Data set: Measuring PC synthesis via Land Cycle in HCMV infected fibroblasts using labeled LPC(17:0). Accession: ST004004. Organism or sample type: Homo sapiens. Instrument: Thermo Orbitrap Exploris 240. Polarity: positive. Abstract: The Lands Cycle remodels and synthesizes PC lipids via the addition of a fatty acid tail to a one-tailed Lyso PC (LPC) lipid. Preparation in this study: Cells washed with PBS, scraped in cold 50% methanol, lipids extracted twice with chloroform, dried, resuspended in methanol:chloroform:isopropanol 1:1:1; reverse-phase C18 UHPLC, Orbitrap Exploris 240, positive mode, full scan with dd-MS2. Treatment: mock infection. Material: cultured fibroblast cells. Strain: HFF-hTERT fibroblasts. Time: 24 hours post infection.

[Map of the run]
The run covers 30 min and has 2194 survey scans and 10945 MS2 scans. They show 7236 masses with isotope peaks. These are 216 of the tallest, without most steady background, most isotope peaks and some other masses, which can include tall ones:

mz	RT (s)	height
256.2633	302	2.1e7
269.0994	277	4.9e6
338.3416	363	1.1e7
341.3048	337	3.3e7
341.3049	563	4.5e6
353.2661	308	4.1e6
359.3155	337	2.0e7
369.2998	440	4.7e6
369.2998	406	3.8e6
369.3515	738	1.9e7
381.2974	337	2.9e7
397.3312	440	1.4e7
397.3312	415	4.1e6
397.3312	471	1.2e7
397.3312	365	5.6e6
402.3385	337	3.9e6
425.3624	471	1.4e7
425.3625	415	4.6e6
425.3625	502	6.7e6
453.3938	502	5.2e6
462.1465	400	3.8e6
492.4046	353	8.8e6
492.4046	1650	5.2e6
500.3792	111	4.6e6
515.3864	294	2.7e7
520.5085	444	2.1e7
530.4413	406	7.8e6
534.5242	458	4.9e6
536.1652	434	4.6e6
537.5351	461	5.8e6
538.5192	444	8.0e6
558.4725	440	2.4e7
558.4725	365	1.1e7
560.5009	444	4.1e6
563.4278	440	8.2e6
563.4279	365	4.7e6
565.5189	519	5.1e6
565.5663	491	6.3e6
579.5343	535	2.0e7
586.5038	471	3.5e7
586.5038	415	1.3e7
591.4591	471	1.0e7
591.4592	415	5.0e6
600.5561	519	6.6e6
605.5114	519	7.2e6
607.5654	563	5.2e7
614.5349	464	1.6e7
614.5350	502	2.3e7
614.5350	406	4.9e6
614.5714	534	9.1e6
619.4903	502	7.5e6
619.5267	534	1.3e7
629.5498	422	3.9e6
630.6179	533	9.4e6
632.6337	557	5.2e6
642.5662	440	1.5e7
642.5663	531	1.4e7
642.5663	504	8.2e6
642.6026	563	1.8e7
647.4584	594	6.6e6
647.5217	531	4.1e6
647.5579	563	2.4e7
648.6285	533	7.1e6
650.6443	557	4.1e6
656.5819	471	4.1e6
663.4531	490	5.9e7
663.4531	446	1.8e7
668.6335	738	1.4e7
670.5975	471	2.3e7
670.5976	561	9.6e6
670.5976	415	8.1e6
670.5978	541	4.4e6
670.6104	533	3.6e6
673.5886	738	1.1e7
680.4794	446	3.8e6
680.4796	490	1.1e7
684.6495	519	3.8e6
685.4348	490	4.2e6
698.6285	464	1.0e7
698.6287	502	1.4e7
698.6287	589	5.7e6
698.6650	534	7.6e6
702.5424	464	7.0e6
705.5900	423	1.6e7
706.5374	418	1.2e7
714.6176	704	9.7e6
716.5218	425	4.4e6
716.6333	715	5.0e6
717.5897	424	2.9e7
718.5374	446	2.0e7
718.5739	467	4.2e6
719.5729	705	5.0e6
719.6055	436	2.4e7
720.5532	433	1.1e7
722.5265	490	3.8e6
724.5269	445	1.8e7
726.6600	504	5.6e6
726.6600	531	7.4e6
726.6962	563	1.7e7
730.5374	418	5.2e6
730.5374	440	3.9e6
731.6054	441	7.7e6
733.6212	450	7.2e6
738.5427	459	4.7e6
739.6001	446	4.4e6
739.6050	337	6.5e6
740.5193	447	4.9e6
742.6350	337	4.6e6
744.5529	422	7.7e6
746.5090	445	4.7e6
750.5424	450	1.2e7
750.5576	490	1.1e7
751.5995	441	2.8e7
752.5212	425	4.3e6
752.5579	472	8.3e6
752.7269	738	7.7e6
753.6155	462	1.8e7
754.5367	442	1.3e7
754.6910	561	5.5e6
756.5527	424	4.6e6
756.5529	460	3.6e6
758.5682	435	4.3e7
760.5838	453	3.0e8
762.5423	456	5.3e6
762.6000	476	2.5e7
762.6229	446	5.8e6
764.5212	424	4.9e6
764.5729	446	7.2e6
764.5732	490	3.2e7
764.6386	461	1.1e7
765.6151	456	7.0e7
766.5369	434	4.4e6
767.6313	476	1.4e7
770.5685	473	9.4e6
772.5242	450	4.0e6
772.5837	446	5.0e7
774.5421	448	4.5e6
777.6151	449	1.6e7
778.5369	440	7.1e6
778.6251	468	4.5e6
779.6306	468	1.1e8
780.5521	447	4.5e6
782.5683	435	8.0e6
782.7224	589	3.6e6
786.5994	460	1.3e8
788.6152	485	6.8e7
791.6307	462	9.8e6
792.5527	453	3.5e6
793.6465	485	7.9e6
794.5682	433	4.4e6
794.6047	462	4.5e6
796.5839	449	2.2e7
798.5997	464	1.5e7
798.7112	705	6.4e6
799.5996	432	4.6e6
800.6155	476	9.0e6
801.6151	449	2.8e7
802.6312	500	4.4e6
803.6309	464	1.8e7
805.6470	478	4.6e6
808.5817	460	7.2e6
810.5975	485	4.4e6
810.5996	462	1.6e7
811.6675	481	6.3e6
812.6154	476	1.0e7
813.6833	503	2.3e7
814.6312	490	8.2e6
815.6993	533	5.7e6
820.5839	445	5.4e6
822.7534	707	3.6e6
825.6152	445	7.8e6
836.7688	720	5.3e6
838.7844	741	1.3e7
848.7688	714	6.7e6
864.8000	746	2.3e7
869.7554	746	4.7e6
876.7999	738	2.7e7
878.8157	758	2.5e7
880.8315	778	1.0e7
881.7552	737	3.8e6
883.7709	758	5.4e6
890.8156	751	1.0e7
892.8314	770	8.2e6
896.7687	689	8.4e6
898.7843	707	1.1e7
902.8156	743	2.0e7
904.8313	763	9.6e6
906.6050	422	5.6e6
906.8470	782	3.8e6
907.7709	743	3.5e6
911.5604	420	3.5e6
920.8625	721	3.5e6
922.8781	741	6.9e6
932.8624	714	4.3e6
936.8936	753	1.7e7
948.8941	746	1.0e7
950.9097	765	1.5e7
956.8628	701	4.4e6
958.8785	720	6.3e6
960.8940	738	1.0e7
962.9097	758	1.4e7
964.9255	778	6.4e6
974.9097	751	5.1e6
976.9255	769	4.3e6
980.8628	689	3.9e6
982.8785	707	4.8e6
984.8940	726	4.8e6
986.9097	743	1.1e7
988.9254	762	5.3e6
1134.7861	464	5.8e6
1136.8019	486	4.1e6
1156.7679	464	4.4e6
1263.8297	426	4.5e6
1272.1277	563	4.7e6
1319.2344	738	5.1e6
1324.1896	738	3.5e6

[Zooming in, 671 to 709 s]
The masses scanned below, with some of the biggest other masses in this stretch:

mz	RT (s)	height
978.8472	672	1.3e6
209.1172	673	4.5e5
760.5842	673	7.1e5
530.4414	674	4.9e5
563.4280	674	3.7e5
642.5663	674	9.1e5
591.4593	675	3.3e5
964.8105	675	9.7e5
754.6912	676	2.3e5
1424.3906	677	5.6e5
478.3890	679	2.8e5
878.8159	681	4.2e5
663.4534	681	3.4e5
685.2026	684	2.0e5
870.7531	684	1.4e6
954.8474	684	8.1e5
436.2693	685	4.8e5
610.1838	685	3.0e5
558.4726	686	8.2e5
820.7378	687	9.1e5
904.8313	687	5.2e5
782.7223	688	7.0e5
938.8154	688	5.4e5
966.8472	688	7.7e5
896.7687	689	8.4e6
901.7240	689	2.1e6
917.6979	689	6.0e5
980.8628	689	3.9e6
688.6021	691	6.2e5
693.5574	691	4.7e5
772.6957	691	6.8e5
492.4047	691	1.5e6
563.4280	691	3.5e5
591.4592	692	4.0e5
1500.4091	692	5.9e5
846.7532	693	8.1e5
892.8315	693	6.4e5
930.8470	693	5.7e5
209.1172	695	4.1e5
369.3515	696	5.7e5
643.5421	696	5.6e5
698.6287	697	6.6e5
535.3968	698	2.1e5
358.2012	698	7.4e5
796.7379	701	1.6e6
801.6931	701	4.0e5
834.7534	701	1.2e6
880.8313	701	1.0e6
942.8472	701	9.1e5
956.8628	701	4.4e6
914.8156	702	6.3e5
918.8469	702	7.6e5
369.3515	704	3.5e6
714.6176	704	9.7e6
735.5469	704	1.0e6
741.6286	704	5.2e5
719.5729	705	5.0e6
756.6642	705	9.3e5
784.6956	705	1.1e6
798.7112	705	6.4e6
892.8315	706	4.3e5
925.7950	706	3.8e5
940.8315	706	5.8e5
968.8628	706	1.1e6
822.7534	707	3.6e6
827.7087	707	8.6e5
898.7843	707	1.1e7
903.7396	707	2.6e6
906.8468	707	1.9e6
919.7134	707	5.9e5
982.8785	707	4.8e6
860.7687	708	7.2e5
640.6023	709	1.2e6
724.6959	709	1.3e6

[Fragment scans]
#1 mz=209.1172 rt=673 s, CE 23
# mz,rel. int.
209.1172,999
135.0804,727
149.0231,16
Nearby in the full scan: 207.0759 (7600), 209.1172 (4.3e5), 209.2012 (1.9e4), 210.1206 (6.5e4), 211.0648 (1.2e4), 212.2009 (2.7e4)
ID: Likely formula C12H16O3 ([M+H]+, ion C12H17O3+).
Fragment ions: 209.1172 precursor; 135.0804 C9H11O+ loss of C3H6O2

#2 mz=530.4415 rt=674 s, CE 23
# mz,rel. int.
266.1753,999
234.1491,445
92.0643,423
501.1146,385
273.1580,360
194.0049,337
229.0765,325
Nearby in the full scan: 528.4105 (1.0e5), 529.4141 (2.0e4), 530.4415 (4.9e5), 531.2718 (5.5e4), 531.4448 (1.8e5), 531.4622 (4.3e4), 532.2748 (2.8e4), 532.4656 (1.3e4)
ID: Tentative composition C30H60NO6+. This scan alone may not settle the call.

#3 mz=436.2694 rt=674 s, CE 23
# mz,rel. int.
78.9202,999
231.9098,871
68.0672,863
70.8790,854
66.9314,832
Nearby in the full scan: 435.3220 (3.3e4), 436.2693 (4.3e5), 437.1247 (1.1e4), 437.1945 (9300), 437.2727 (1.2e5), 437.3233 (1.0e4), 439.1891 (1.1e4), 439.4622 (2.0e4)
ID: Tentative composition C24H38NO6+. This scan alone may not settle the call. Much of the strong signal is not assigned to this ion.

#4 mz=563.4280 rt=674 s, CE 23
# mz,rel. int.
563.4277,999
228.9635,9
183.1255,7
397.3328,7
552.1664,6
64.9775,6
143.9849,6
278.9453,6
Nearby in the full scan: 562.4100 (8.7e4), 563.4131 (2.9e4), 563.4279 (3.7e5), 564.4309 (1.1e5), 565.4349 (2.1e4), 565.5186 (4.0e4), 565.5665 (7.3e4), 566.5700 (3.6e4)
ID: Tentative composition C32H60NaO6+. This scan alone may not settle the call.

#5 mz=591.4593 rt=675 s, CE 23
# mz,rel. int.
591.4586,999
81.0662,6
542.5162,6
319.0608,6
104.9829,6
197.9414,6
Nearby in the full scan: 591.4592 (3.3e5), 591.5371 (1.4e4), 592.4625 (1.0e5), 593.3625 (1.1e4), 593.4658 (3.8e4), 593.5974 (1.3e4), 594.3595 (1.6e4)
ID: Composition C34H64NaO6+; not identified further. Another ion of the same compound would help confirm this.

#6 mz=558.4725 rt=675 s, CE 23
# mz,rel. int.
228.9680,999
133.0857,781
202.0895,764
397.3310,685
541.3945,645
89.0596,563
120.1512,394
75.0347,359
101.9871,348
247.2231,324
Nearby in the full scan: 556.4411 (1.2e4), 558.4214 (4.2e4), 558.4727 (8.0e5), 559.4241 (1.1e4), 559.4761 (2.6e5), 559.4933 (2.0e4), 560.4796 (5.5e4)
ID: Composition C32H64NO6+; not identified further. Much of the strong signal is not assigned to this ion.

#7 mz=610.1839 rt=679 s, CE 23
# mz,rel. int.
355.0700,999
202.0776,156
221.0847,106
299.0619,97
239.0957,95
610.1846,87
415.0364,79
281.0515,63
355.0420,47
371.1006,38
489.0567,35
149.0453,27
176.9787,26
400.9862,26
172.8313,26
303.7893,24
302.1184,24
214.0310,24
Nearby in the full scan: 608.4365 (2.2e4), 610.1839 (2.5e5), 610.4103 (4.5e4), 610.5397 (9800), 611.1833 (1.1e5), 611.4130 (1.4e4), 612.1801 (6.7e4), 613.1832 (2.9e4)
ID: Likely siloxane background ion.

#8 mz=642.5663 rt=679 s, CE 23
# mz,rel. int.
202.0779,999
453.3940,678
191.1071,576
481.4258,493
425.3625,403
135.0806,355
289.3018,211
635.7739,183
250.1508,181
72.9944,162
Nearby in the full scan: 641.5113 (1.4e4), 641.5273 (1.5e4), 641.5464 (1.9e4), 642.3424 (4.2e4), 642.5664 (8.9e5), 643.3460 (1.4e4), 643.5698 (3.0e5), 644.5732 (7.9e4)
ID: Composition C38H76NO6+; not identified further. Class: Glycerolipids.
Fragment ions: 481.4258 C30H57O4+ loss of C8H19NO2; 453.3940 C28H53O4+ loss of C10H23NO2; 425.3625 C26H49O4+; 191.1071 C12H15O2+; 135.0806 C9H11O+

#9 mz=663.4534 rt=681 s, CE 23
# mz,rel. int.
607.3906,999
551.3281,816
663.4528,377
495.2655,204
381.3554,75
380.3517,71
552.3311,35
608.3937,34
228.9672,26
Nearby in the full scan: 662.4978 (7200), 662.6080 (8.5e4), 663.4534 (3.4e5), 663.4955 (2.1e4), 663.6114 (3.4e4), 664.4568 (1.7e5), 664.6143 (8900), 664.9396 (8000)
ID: Likely Tris(2,4-di-tert-butylphenyl)phosphate, CC(C)(C)c1ccc(OP(=O)(Oc2ccc(C(C)(C)C)cc2C(C)(C)C)Oc2ccc(C(C)(C)C)cc2C(C)(C)C)c(C(C)(C)C)c1 (C42H63O4P, [M+H]+).
Structure candidates for C42H63O4P [M+H]+, most likely first: Tris(2,4-di-tert-butylphenyl)phosphate, CC(C)(C)c1ccc(OP(=O)(Oc2ccc(C(C)(C)C)cc2C(C)(C)C)Oc2ccc(C(C)(C)C)cc2C(C)(C)C)c(C(C)(C)C)c1, p=78%; none of these, p=22%
Fragment ions: 663.4528 precursor; 607.3906 C38H56O4P+ loss of C4H8; 551.3281 C34H48O4P+ loss of C8H16; 495.2655 C30H40O4P+ loss of C12H24

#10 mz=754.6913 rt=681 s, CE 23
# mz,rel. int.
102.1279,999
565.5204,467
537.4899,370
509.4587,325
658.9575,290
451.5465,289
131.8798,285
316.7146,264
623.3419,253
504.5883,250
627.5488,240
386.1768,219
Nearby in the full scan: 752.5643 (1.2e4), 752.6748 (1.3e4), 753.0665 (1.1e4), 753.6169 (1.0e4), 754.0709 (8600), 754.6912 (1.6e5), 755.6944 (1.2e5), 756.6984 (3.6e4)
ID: Composition C46H92NO6+; not identified further.

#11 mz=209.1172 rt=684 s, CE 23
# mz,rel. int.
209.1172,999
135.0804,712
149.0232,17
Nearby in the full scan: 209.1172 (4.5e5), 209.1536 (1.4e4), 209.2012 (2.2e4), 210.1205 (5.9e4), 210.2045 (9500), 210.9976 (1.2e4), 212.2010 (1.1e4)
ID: Likely formula C12H16O3 ([M+H]+, ion C12H17O3+).
Fragment ions: 209.1172 precursor; 135.0804 C9H11O+ loss of C3H6O2

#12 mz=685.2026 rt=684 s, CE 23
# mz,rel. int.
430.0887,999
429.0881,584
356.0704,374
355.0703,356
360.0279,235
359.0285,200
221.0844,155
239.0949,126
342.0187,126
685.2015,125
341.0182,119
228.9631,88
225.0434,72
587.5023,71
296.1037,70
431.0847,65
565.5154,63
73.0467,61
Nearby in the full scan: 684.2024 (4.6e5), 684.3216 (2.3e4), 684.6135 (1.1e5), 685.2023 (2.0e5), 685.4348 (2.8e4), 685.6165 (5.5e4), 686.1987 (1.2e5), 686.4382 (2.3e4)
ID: Likely siloxane background ion. The spectrum may be mixed.

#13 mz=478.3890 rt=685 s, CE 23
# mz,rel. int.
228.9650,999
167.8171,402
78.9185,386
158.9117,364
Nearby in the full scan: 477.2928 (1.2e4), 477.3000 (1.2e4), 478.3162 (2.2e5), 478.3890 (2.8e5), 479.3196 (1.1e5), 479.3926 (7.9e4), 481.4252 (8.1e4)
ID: Tentative composition C29H52NO4+. Much of the strong signal is not assigned to this ion.

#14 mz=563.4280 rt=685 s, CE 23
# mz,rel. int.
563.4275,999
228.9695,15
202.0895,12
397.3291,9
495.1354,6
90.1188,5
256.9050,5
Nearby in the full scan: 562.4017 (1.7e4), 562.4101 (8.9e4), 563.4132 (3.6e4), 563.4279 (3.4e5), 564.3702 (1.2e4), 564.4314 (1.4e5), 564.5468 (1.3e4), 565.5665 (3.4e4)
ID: Tentative composition C32H60NaO6+. This scan alone may not settle the call.

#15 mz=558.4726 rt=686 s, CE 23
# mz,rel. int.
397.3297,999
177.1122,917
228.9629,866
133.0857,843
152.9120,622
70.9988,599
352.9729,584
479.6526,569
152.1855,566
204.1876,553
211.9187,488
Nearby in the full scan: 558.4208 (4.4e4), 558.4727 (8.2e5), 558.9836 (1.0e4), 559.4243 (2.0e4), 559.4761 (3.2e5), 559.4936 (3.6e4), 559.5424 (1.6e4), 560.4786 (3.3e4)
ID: Tentative composition C32H64NO6+.

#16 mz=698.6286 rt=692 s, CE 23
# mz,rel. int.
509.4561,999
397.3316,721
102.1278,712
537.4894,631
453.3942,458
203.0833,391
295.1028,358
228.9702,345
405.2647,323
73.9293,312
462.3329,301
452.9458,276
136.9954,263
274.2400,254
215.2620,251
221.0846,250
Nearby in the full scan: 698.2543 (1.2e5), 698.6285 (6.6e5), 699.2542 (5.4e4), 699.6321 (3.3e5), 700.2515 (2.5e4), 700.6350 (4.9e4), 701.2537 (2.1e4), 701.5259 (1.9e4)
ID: Composition C42H84NO6+; not identified further. This scan alone may not settle the call.

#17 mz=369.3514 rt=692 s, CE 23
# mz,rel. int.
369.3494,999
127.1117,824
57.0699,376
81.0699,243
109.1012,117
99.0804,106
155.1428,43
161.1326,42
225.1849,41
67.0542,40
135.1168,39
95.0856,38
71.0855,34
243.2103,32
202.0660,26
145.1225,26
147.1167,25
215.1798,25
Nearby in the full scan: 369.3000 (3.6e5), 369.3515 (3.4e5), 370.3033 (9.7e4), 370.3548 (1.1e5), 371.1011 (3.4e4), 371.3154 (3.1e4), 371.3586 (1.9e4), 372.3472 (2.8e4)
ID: Composition C27H45+; not identified further. This scan alone may not settle the call. The spectrum may be mixed.

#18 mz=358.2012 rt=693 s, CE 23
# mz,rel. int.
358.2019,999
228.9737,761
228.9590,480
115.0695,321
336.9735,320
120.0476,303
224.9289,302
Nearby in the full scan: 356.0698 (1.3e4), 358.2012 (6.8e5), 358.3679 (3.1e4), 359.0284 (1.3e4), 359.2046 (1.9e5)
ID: Tentative composition C21H28NO4+. This scan alone may not settle the call.

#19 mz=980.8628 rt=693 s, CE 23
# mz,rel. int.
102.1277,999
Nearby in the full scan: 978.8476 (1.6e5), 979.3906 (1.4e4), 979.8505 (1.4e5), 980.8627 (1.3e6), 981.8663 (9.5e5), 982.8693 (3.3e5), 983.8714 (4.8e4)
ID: Tentative composition C63H114NO6+.

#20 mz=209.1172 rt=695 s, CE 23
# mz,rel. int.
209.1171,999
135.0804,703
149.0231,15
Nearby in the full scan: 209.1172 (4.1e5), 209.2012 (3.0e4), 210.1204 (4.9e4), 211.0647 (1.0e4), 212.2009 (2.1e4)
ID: Likely formula C12H16O3 ([M+H]+, ion C12H17O3+).
Fragment ions: 209.1171 precursor; 135.0804 C9H11O+ loss of C3H6O2

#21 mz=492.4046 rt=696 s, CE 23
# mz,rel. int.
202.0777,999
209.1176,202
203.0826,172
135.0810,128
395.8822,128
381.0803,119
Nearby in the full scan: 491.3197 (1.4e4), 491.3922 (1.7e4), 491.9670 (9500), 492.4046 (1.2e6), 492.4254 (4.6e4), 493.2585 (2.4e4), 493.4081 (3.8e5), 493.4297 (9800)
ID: Tentative composition C30H54NO4+. This scan alone may not settle the call.

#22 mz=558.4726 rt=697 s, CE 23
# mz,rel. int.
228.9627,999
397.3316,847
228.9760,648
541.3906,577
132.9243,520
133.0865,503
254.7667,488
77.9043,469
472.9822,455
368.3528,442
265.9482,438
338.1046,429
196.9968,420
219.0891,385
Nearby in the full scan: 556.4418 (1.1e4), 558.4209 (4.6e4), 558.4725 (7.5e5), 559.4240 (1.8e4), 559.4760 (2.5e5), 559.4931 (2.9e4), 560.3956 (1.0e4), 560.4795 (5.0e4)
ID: Tentative composition C32H64NO6+. This scan alone may not settle the call. Much of the strong signal is not assigned to this ion.

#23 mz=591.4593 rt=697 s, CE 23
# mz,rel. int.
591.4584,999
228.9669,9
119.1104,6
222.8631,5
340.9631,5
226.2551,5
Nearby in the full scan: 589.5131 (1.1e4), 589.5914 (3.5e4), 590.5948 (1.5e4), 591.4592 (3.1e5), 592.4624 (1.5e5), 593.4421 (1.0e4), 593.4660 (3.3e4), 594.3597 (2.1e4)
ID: Composition C34H64NaO6+; not identified further. Another ion of the same compound would help confirm this.

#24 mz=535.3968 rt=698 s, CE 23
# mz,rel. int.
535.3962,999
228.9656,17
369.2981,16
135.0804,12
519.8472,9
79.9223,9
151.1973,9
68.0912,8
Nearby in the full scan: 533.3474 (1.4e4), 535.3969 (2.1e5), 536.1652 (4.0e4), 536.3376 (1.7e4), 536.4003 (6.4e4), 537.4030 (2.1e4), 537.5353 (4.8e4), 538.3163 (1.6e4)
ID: Tentative composition C30H56NaO6+. Another ion of the same compound would help confirm this.

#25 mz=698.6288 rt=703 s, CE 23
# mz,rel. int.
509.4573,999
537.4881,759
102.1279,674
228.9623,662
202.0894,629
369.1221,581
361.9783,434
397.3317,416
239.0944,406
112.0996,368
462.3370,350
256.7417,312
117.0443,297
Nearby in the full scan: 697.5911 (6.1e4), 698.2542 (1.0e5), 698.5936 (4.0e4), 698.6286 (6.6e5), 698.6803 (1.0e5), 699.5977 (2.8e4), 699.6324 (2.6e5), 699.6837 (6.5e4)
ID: Tentative composition C42H84NO6+.

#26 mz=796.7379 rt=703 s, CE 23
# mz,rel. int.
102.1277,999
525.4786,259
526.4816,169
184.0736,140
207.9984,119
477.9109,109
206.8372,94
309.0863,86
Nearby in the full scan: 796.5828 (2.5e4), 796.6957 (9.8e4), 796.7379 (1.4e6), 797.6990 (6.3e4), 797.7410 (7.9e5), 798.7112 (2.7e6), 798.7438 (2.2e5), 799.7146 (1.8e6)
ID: Tentative composition C49H98NO6+.
Fragment ions: 526.4816 C32H64NO4+

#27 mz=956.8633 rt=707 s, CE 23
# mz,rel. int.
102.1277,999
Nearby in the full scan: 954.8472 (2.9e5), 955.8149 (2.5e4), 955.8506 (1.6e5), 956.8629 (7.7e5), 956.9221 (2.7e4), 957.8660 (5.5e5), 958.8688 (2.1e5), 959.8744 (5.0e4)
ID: Tentative composition C61H114NO6+. Class: Glycerolipids.

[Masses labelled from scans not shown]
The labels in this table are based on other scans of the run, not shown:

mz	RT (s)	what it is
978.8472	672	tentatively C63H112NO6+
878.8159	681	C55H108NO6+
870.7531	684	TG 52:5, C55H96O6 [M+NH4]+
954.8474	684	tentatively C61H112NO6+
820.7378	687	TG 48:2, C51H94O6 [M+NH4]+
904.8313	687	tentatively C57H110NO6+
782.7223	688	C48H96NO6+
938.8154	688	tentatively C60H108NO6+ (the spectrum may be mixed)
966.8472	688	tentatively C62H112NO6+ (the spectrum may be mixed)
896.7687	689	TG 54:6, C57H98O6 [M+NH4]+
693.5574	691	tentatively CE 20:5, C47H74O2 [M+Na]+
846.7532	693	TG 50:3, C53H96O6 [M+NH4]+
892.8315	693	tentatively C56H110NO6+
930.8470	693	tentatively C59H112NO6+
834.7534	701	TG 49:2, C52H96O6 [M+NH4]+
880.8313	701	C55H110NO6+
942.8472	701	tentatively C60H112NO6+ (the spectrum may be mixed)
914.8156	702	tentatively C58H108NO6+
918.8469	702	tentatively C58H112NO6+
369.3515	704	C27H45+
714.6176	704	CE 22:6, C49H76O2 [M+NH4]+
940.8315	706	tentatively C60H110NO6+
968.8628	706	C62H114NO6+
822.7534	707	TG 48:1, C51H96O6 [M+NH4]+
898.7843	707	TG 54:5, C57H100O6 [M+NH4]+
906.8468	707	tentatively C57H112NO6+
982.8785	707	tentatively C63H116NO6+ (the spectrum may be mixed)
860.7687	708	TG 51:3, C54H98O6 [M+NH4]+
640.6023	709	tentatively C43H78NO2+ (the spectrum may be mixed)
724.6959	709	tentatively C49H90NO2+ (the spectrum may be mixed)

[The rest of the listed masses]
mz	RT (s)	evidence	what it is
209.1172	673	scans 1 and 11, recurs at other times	probably C12H16O3 [M+H]+ (perhaps background, or a peak's tail)
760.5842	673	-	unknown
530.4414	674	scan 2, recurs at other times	tentatively C30H60NO6+ (perhaps background, or a peak's tail)
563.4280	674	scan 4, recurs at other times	tentatively C32H60NaO6+ (perhaps background, or a peak's tail)
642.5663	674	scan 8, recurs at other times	C38H76NO6+ (perhaps background, or a peak's tail)
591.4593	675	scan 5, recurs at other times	probably C34H64NaO6+ (perhaps background, or a peak's tail)
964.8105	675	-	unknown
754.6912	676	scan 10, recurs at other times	probably C46H92NO6+ (perhaps background, or a peak's tail)
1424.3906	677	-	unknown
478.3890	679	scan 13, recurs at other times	tentatively C29H52NO4+ (the spectrum may be mixed) (perhaps background, or a peak's tail)
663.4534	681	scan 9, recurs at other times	likely Tris(2,4-di-tert-butylphenyl)phosphate, C42H63O4P [M+H]+, usually a lab contaminant (perhaps background, or a peak's tail)
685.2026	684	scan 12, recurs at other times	probably a siloxane background ion (perhaps background, or a peak's tail)
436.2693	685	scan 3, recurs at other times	tentatively C24H38NO6+ (the spectrum may be mixed) (perhaps background, or a peak's tail)
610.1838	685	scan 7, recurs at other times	probably a siloxane background ion (perhaps background, or a peak's tail)
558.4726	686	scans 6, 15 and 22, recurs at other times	probably C32H64NO6+ (the spectrum may be mixed) (perhaps background, or a peak's tail)
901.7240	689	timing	probably [M+Na]+ of the molecule that gives 896.7687 (TG 54:6)
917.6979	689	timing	probably [M+K]+ of the molecule that gives 896.7687 (TG 54:6)
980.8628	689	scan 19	tentatively C63H114NO6+
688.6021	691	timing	probably [M+NH4]+ of the molecule that gives 693.5574 (tentatively CE 20:5)
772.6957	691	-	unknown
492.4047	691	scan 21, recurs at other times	tentatively C30H54NO4+ (perhaps background, or a peak's tail)
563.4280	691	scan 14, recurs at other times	tentatively C32H60NaO6+ (perhaps background, or a peak's tail)
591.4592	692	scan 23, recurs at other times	probably C34H64NaO6+ (perhaps background, or a peak's tail)
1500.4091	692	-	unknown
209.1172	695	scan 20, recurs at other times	probably C12H16O3 [M+H]+ (perhaps background, or a peak's tail)
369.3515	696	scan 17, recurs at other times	probably C27H45+ (the spectrum may be mixed) (perhaps background, or a peak's tail)
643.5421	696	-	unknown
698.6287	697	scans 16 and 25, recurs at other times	probably C42H84NO6+ (perhaps background, or a peak's tail)
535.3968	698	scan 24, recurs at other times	tentatively C30H56NaO6+ (perhaps background, or a peak's tail)
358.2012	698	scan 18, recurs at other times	tentatively C21H28NO4+ (perhaps background, or a peak's tail)
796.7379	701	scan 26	tentatively C49H98NO6+
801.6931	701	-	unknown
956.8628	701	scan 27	tentatively C61H114NO6+
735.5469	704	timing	probably [M+K]+ of the molecule that gives 714.6176 (CE 22:6)
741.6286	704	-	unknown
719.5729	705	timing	probably [M+Na]+ of the molecule that gives 714.6176 (CE 22:6)
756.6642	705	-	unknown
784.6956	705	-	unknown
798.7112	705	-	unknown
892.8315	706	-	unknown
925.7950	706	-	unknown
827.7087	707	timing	probably [M+Na]+ of the molecule that gives 822.7534 (TG 48:1)
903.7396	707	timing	probably [M+Na]+ of the molecule that gives 898.7843 (TG 54:5)
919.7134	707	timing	probably [M+K]+ of the molecule that gives 898.7843 (TG 54:5)

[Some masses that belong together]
- At 689 s, 3 masses probably come from one molecule, TG 54:6 (C57H98O6): 896.7687 [M+NH4]+, 901.7240 [M+Na]+ and 917.6979 [M+K]+.
- At 691 s, 2 masses probably come from one molecule, tentatively CE 20:5 (C47H74O2): 693.5574 [M+Na]+ and 688.6021 [M+NH4]+.
- At 704 s, 3 masses probably come from one molecule, CE 22:6 (C49H76O2): 714.6176 [M+NH4]+, 719.5729 [M+Na]+ and 735.5469 [M+K]+.
- At 707 s, 3 masses probably come from one molecule, TG 54:5 (C57H100O6): 898.7843 [M+NH4]+, 903.7396 [M+Na]+ and 919.7134 [M+K]+.
- At 707 s, 2 masses probably come from one molecule, TG 48:1 (C51H96O6): 822.7534 [M+NH4]+ and 827.7087 [M+Na]+.